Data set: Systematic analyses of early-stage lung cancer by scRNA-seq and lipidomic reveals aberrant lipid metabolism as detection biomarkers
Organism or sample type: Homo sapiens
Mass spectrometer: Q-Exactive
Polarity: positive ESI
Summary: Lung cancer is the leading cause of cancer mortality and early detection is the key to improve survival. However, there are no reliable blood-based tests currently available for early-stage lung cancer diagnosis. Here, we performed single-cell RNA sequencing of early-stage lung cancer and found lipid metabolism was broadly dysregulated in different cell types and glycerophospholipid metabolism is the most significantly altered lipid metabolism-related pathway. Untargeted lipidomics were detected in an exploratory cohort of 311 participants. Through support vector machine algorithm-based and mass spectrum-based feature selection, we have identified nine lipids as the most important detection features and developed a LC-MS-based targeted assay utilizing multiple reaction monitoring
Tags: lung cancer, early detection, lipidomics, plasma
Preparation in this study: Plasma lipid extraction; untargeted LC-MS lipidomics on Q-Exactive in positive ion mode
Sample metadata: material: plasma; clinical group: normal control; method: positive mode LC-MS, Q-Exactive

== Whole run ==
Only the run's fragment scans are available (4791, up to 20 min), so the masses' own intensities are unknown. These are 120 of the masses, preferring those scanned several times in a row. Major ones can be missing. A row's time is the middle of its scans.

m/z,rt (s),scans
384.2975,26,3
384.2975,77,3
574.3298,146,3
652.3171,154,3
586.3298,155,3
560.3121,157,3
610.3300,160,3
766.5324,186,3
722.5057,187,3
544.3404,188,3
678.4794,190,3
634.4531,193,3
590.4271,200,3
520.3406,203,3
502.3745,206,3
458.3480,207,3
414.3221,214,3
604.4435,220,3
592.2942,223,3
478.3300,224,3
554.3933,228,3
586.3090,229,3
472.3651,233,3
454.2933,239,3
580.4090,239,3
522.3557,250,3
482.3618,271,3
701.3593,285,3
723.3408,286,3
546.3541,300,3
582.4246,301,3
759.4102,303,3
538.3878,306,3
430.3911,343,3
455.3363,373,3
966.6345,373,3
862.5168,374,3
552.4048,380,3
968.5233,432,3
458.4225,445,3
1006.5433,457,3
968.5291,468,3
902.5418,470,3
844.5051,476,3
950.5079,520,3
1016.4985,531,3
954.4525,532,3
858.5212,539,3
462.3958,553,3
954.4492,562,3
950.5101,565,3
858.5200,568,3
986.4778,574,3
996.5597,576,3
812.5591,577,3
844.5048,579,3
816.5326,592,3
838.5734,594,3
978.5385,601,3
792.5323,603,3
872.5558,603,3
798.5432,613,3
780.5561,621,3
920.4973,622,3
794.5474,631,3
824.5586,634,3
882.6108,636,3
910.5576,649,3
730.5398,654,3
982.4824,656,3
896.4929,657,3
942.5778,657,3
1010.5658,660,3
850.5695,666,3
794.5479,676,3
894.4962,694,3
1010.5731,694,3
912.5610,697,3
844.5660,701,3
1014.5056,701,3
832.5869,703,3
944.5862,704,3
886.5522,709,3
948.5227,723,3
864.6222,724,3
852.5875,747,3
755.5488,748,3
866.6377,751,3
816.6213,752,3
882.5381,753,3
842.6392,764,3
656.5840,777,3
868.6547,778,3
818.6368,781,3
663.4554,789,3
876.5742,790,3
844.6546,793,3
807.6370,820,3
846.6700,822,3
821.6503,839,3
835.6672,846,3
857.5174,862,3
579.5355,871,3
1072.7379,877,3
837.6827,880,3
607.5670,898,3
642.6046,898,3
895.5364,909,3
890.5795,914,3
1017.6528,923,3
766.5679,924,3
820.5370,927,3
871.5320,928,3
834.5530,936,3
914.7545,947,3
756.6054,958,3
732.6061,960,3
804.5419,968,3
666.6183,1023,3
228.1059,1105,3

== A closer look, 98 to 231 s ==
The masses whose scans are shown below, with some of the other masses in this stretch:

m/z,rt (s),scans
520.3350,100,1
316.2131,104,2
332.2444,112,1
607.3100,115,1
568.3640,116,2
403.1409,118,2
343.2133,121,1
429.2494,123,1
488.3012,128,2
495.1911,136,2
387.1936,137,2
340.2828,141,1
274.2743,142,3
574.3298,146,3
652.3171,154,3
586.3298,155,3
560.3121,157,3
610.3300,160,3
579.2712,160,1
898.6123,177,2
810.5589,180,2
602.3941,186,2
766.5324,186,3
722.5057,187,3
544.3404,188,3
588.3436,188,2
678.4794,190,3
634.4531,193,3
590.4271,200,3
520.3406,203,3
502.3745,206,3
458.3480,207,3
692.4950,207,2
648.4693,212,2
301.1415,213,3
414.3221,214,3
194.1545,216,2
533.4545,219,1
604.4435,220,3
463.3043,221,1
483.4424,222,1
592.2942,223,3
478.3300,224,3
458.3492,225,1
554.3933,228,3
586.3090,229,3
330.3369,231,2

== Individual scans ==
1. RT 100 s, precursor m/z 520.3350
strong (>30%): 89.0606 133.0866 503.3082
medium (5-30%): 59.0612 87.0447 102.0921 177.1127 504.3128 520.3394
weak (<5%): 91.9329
Composition C22H50NO12+; not identified further. Estimated probability 0.98. Likely class: Organooxygen compounds.
Annotated peaks: 87.0447 C4H7O2+ | 89.0606 C4H9O2+ | 133.0866 C6H13O3+ | 177.1127 C8H17O4+ | 503.3082 C22H47O12+ (NH3 lost) | 520.3394 C22H50NO12+ (precursor)

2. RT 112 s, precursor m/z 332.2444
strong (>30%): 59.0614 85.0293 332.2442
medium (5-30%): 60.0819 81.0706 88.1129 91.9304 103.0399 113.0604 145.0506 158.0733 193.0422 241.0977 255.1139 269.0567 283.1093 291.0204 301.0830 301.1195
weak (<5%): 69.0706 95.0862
CAR 10:0;O, C17H33NO5, [M+H]+; acylcarnitine by its class-specific fragments.
Annotated peaks: 60.0819 C3H10N+ | 69.0706 C5H9+ | 81.0706 C6H9+ | 85.0293 C4H5O2+ | 88.1129 C5H14N+ | 95.0862 C7H11+ | 103.0399 C4H7O3+ | 113.0604 C6H9O2+ | 145.0506 C6H9O4+ | 332.2442 C17H34NO5+ (precursor)

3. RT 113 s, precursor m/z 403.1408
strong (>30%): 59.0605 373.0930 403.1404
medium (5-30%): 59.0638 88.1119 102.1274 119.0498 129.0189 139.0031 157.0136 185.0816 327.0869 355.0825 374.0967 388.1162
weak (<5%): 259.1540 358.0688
Ion C21H23O8+, likely [M+H]+ of C21H22O8; structure open. Estimated probability 0.98. Likely class: Flavonoids.
Annotated peaks: 119.0498 C8H7O+ | 129.0189 C5H5O4+ | 157.0136 C6H5O5+ | 185.0816 C9H13O4+ | 327.0869 C18H15O6+ (C3H8O2 lost) | 355.0825 C19H15O7+ | 373.0930 C19H17O8+ (C2H6 lost) | 403.1404 C21H23O8+ (precursor)
Possible structures for C21H22O8 [M+H]+ (probability): COc1ccc(OC)c(-c2cc(=O)c3c(OC)c(OC)c(OC)c(OC)c3o2)c1 (7%) | Hexamethylquercetagetin, COc1ccc(-c2oc3cc(OC)c(OC)c(OC)c3c(=O)c2OC)cc1OC (5%) | Nobiletin, COc1ccc(-c2cc(=O)c3c(OC)c(OC)c(OC)c(OC)c3o2)cc1OC (3%) | other (85%)

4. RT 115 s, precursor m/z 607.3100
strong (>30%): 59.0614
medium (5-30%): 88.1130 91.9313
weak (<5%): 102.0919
Small ions: 88.1130 C5H14N+, 59.0614 C2H7N2+.

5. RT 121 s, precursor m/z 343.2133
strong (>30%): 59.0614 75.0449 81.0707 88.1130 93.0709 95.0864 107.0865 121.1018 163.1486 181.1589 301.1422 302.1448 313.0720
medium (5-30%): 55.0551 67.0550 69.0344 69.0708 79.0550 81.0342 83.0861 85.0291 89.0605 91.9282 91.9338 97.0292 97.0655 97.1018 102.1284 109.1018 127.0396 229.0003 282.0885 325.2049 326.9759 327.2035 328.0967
Losses from the precursor: C6H12O6 to 163.1486. Small ions: 109.1018 C8H13+, 107.0865 C8H11+, 102.1284 C6H16N+, 97.1018 C7H13+, 95.0864 C7H11+, 93.0709 C7H9+, 89.0605 C4H9O2+, 88.1130 C5H14N+, 85.0291 C4H5O2+, 83.0861 C6H11+, 81.0707 C6H9+, 79.0550 C6H7+, 75.0449 C3H7O2+, 69.0708 C5H9+, 67.0550 C5H7+, 59.0614 C2H7N2+, 55.0551 C4H7+.

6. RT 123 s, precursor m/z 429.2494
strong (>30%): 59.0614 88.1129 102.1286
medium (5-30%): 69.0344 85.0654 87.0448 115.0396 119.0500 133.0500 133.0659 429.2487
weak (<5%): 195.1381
Tentative formulas, best first: C23H33N4O4+ 0.09. Small ions: 102.1286 C6H16N+, 88.1129 C5H14N+, 87.0448 C4H7O2+, 59.0614 C2H7N2+.

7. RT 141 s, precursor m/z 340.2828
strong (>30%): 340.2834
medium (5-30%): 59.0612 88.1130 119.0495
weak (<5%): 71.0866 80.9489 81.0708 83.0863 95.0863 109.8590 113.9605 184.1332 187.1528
Small ions: 95.0863 C7H11+, 88.1130 C5H14N+, 83.0863 C6H11+, 81.0708 C6H9+, 71.0866 C5H11+, 59.0612 C2H7N2+.

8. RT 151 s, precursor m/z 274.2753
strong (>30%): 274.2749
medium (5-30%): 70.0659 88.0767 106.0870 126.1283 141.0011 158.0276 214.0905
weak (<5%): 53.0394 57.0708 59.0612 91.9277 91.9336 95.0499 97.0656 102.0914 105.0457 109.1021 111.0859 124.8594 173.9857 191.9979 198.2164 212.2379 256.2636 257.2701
Composition C16H36NO2+; not identified further.

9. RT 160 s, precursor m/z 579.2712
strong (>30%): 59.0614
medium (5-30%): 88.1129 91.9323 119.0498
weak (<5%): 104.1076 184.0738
Small ions: 88.1129 C5H14N+, 59.0614 C2H7N2+.

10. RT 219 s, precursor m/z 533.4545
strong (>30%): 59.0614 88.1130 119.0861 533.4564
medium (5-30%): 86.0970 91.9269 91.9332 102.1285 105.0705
Composition C32H62NaO4+; not identified further. Another ion of the same compound would help confirm this. Some main peaks are unassigned, so the spectrum may be mixed.

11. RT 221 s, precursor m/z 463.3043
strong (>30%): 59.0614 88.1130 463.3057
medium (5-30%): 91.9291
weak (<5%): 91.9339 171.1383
Small ions: 88.1130 C5H14N+, 59.0614 C2H7N2+.

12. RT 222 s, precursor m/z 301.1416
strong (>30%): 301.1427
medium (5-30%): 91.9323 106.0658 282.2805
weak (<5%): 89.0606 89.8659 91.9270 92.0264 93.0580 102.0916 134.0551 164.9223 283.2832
Small ions: 106.0658 C7H8N+, 89.0606 C4H9O2+.

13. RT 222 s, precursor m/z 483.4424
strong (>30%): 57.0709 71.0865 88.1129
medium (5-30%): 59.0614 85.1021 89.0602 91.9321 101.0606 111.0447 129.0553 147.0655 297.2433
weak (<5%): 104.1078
Ion C30H59O4+, likely [M+H]+ of C30H58O4; structure open. Estimated probability 0.91. Likely class: Fatty Acyls. A better scan would help confirm this.
Annotated peaks: 57.0709 C4H9+ | 71.0865 C5H11+ | 85.1021 C6H13+ | 101.0606 C5H9O2+ | 111.0447 C6H7O2+ | 129.0553 C6H9O3+ | 147.0655 C6H11O4+ | 297.2433 C18H33O3+
Possible structures for C30H58O4 [M+H]+ (probability): bis(10-methylundecyl) hexanedioate, CC(C)CCCCCCCCCOC(=O)CCCCC(=O)OCCCCCCCCCC(C)C (21%) | didodecyl hexanedioate, CCCCCCCCCCCCOC(=O)CCCCC(=O)OCCCCCCCCCCCC (8%) | bis(2-ethyldecyl) hexanedioate, CCCCCCCCC(CC)COC(=O)CCCCC(=O)OCC(CC)CCCCCCCC (4%) | bis(2-butyloctyl) hexanedioate, CCCCCCC(CCCC)COC(=O)CCCCC(=O)OCC(CCCC)CCCCCC (4%) | other (63%)

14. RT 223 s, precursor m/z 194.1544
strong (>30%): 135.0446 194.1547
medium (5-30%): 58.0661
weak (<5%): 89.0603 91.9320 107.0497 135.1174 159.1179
Ion C12H20NO+, likely [M+H]+ of C12H19NO; structure open.

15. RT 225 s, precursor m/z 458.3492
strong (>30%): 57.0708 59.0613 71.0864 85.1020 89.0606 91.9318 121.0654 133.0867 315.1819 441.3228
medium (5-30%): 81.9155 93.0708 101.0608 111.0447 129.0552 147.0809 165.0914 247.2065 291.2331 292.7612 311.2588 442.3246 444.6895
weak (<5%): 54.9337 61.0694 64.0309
[M+NH4]+ of C25H44O6; a weak lead is CCCCCCC(C)(C)c1ccc(OCCOCCOCCOCCOCCO)cc1 or something close to it. Estimated probability 0.51.
Annotated peaks: 57.0708 C4H9+ | 71.0864 C5H11+ | 85.1020 C6H13+ | 93.0708 C7H9+ | 101.0608 C5H9O2+ | 111.0447 C6H7O2+ | 121.0654 C8H9O+ | 129.0552 C6H9O3+ | 147.0809 C10H11O+ | 165.0914 C10H13O2+ | 247.2065 C17H27O+ | 311.2588 C19H35O3+ | 315.1819 C16H27O6+ | 441.3228 C25H45O6+ (NH3 lost)
Possible structures for C25H44O6 [M+NH4]+ (probability): CCCCCCC(C)(C)c1ccc(OCCOCCOCCOCCOCCO)cc1 (19%) | CCCCCCCCCc1ccc(OCCOCCOCCOCCOCCO)cc1 (16%) | other (65%)

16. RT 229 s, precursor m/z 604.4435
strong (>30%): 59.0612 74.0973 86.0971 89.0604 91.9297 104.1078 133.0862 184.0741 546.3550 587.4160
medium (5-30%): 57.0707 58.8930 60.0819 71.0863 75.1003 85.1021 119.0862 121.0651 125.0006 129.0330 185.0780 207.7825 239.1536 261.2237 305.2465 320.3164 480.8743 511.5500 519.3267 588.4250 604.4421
Small ions: 104.1078 C5H14NO+, 89.0604 C4H9O2+, 86.0971 C5H12N+, 85.1021 C6H13+, 74.0973 C4H12N+, 71.0863 C5H11+, 60.0819 C3H10N+, 59.0612 C2H7N2+, 57.0707 C4H9+.

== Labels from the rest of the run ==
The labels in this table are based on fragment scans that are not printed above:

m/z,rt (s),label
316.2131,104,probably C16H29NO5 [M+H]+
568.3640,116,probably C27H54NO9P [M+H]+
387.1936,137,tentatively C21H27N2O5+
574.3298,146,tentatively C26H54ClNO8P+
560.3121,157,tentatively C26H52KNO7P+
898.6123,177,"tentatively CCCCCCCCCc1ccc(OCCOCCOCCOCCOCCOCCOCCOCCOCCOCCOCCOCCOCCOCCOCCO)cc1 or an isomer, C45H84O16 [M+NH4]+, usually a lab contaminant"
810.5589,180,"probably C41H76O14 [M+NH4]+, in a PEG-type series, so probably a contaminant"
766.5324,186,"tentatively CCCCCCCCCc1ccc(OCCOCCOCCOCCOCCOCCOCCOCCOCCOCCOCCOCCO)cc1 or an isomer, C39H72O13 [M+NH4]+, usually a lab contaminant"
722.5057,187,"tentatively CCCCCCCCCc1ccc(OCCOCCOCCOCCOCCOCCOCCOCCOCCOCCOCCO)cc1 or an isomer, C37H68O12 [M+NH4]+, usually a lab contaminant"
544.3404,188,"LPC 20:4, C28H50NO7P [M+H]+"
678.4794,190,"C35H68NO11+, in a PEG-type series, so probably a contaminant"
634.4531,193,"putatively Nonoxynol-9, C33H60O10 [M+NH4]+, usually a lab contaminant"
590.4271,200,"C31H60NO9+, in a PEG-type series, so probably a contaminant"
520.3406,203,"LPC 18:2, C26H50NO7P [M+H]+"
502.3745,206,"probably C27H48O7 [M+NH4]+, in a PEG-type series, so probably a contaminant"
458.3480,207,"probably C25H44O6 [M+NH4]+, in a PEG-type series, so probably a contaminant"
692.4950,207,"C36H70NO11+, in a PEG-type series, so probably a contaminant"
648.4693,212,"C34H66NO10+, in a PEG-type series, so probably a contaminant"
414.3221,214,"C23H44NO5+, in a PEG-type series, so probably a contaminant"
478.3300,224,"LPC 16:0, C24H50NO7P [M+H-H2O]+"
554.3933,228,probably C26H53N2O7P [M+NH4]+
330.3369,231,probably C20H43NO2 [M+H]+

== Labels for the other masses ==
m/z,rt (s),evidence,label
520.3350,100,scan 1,C22H50NO12+
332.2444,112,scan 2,"CAR 10:0;O, C17H33NO5 [M+H]+"
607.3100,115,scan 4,not assigned
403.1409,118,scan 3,probably C21H22O8 [M+H]+
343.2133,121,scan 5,not assigned
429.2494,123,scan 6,not assigned
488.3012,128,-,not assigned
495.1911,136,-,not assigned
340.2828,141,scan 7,not assigned
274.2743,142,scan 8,probably C16H36NO2+
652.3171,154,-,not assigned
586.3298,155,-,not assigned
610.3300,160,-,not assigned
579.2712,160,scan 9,not assigned
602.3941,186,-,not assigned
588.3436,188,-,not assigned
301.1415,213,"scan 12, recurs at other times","not assigned (perhaps background, or a peak's tail)"
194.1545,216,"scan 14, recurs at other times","probably C12H19NO [M+H]+ (perhaps background, or a peak's tail)"
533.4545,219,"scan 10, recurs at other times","probably C32H62NaO4+ (the spectrum may be mixed) (perhaps background, or a peak's tail)"
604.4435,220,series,"likely an ethoxylated polymer, in a series 44.026 Da apart in neutral mass"
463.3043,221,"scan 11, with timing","probably [M+Na]+ of the molecule that gives 458.3492 (tentatively CCCCCCC(C)(C)c1ccc(OCCOCCOCCOCCOCCO)cc1 or an isomer), usually a lab contaminant"
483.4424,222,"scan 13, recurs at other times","probably C30H58O4 [M+H]+ (perhaps background, or a peak's tail)"
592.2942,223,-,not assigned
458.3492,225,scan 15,"tentatively CCCCCCC(C)(C)c1ccc(OCCOCCOCCOCCOCCO)cc1 or an isomer, C25H44O6 [M+NH4]+, usually a lab contaminant"
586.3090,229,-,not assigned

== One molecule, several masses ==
- At 225 s, 2 masses probably come from one molecule, tentatively CCCCCCC(C)(C)c1ccc(OCCOCCOCCOCCOCCO)cc1 or an isomer (C25H44O6), usually a lab contaminant: 458.3492 [M+NH4]+ and 463.3043 [M+Na]+.